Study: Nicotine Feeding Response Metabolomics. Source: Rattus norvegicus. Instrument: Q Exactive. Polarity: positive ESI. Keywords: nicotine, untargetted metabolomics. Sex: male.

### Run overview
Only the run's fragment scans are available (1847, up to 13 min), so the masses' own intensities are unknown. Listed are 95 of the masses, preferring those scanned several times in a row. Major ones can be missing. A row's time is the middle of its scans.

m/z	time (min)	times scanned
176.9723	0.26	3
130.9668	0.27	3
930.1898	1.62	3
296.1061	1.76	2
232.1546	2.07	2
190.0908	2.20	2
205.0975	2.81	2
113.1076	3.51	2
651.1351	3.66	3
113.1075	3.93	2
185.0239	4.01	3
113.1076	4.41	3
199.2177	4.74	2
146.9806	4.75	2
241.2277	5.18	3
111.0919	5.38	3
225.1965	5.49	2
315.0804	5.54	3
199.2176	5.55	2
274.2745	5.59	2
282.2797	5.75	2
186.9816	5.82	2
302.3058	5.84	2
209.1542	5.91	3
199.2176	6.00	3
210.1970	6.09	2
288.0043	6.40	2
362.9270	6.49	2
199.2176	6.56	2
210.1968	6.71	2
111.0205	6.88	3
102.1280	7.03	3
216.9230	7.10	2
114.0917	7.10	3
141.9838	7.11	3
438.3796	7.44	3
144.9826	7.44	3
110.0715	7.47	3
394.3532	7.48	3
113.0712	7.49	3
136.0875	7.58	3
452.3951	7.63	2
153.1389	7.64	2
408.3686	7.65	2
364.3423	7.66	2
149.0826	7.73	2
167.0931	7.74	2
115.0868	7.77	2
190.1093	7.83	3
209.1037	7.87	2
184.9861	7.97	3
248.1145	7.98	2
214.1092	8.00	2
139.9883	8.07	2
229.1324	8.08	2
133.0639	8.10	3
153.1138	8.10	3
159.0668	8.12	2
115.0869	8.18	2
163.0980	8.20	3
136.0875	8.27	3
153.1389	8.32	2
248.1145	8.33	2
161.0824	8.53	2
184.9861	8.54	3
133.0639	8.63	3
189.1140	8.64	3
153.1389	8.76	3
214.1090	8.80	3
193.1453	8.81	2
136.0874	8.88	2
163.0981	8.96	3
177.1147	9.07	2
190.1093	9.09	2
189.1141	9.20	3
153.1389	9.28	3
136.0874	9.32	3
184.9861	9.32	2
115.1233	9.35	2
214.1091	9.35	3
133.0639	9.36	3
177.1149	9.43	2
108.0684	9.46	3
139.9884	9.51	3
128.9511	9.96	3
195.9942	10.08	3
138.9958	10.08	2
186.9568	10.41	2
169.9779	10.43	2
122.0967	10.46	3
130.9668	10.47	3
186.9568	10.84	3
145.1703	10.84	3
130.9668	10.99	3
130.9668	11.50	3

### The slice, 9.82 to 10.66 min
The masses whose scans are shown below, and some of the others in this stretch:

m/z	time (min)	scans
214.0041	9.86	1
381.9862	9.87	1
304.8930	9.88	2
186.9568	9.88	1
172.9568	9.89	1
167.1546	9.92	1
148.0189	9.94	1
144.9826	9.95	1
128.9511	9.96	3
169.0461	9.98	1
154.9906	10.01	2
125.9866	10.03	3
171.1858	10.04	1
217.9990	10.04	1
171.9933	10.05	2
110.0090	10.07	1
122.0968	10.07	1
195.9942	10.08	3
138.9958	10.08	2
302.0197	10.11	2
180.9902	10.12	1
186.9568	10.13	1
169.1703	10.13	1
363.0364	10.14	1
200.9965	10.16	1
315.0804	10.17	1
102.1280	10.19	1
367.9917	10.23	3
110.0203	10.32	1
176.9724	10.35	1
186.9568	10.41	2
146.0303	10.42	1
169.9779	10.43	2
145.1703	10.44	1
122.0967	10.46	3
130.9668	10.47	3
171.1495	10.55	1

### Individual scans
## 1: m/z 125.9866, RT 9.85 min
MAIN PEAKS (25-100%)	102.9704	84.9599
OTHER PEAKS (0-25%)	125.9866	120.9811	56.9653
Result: Reads as calcium adduct ion (CaC3H4NO2+).

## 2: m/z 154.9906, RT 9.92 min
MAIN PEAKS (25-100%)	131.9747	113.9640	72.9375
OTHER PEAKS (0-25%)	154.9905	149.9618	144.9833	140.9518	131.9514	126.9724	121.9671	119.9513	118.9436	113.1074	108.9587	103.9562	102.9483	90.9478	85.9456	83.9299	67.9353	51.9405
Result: Reads as inorganic or metal-containing ion.

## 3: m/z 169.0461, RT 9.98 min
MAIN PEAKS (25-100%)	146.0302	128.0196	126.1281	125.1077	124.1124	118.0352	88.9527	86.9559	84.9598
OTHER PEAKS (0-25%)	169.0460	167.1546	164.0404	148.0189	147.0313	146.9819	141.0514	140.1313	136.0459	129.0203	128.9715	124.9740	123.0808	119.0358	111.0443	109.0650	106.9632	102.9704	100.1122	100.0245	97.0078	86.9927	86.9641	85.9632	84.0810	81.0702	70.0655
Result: No confident formula. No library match.

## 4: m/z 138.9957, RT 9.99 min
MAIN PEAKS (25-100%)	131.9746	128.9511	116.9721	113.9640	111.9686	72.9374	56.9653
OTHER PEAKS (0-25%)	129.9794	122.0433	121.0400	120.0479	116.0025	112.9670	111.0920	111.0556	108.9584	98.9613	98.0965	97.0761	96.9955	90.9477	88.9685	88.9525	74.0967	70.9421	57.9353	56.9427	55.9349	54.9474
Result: Reads as inorganic or metal-containing ion.

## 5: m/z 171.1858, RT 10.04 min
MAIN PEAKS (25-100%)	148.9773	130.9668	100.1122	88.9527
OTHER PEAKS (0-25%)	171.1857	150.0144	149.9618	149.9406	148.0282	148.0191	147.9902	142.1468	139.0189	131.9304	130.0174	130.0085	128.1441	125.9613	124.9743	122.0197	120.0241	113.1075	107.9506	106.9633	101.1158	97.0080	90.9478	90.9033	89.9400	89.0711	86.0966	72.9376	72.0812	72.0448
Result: Ion formula probably C10H23N2+. Much of the strong signal is not assigned to this ion.

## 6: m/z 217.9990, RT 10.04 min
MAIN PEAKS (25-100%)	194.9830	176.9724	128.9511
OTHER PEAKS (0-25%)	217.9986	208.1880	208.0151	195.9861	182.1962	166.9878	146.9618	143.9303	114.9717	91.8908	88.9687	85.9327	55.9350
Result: Reads as inorganic or metal-containing ion.

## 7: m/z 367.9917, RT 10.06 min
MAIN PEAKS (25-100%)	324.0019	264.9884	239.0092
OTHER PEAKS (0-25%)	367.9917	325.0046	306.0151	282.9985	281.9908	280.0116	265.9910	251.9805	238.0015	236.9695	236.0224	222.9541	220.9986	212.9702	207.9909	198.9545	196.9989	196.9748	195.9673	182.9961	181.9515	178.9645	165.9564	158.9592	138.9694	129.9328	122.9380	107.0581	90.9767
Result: Reads as metal adduct ion.

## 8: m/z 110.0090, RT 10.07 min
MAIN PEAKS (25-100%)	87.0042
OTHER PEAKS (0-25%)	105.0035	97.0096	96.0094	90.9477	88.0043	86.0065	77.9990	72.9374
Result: Reads as magnesium adduct ion (MgC3H4NO2+).

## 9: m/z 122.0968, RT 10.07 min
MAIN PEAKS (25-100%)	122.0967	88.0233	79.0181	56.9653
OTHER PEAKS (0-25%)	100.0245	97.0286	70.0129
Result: Ion formula probably C8H12N+. The call may need more than this one scan. Much of the strong signal is not assigned to this ion.

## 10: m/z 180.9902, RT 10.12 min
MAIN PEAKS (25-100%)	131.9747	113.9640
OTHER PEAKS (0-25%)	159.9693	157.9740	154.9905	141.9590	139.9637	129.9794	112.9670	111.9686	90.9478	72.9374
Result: Reads as inorganic or metal-containing ion.

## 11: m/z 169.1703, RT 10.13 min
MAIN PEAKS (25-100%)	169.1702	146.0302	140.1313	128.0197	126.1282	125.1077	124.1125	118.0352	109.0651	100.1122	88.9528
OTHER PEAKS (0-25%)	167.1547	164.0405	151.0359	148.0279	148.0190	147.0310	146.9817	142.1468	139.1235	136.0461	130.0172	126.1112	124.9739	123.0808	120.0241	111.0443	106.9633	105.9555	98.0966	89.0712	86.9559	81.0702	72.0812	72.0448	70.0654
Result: Ion formula probably C10H21N2+. The call may need more than this one scan.
Peak assignments: 70.0654: C4H8N+ | 72.0812: C4H10N+ | 81.0702: C6H9+ | 98.0966: C6H12N+ | 100.1122: C6H14N+ | 124.1125: C8H14N+ | 125.1077: C7H13N2+ | 126.1282: C8H16N+ | 139.1235: C8H15N2+ | 169.1702: C10H21N2+ precursor

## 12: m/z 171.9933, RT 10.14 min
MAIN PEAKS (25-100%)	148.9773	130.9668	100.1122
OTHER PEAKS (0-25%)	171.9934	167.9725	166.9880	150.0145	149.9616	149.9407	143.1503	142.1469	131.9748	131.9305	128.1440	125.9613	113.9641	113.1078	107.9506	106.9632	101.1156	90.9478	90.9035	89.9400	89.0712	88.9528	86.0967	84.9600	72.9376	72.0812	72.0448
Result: Reads as inorganic or metal-containing ion.

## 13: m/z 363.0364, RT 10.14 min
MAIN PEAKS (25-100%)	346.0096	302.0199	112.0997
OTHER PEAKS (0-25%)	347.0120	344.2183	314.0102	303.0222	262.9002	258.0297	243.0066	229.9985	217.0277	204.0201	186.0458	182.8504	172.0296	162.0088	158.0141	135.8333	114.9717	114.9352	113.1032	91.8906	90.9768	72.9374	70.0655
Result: Mass differences fit NH3 to 346.0096. By mass alone: 70.0655 C4H8N+. Tentative formulas, best first: C10H17KN2O8P+ 0.35. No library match.

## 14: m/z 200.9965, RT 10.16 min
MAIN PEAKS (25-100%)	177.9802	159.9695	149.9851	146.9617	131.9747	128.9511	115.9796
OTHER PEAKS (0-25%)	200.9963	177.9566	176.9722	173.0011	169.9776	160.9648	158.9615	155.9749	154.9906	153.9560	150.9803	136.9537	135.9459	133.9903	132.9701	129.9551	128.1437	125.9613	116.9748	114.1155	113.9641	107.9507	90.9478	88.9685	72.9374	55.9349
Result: Reads as inorganic or metal-containing ion.

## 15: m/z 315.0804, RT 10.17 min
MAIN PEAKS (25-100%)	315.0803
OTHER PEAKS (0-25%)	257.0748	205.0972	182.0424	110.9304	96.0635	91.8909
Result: Ion formula probably C10H16N2NaO8+.

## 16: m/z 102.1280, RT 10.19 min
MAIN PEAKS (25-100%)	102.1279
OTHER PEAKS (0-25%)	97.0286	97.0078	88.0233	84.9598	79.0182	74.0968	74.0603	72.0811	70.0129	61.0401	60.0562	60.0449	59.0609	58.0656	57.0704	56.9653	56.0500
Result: Likely formula C6H15N ([M+H]+, ion C6H16N+).

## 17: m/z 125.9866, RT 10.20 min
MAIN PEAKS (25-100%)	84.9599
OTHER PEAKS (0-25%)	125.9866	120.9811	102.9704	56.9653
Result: Reads as calcium adduct ion (CaC3H4NO2+).

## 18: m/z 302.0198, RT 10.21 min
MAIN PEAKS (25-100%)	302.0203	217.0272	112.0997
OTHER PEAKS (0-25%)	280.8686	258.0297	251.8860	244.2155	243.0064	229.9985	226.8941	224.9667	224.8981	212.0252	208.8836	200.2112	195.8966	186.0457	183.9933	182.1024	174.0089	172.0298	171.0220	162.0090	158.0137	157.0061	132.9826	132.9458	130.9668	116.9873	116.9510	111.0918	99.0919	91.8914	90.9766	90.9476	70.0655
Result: Mass differences fit CO2 to 258.0297. By mass alone: 99.0919 C5H11N2+, 70.0655 C4H8N+. No confident formula. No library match.

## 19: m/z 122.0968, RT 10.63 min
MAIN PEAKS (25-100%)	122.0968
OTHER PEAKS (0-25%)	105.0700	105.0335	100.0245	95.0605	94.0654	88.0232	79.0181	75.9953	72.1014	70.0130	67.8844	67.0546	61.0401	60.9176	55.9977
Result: Ion formula probably C8H12N+.

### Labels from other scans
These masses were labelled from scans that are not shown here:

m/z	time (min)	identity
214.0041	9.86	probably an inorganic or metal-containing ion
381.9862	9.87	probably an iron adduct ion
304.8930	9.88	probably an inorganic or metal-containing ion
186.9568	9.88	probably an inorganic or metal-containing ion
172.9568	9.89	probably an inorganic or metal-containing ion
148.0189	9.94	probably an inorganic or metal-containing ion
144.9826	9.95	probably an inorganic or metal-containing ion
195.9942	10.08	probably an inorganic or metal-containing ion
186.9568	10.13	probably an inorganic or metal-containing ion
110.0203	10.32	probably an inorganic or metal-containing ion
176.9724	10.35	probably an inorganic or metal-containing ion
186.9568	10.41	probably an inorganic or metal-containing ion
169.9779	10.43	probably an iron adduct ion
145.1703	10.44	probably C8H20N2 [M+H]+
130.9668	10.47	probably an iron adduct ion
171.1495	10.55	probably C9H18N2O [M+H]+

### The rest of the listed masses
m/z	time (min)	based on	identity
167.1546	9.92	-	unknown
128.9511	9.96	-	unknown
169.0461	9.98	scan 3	unknown
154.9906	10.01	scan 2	probably an inorganic or metal-containing ion
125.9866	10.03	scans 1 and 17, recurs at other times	probably a calcium adduct ion (perhaps background, or a peak's tail)
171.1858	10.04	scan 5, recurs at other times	tentatively C10H23N2+ (the spectrum may be mixed) (perhaps background, or a peak's tail)
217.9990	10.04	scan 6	probably an inorganic or metal-containing ion
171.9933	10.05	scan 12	probably an inorganic or metal-containing ion
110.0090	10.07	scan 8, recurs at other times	probably a magnesium adduct ion (perhaps background, or a peak's tail)
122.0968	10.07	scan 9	tentatively C8H12N+ (the spectrum may be mixed)
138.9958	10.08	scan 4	probably an inorganic or metal-containing ion
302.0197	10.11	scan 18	unknown
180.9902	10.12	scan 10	probably an inorganic or metal-containing ion
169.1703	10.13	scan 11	tentatively C10H21N2+
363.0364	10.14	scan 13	unknown
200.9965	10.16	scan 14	probably an inorganic or metal-containing ion
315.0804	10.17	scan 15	tentatively C10H16N2NaO8+
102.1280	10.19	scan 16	probably C6H15N [M+H]+
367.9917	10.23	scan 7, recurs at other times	probably a metal adduct ion (perhaps background, or a peak's tail)
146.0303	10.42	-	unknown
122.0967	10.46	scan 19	tentatively C8H12N+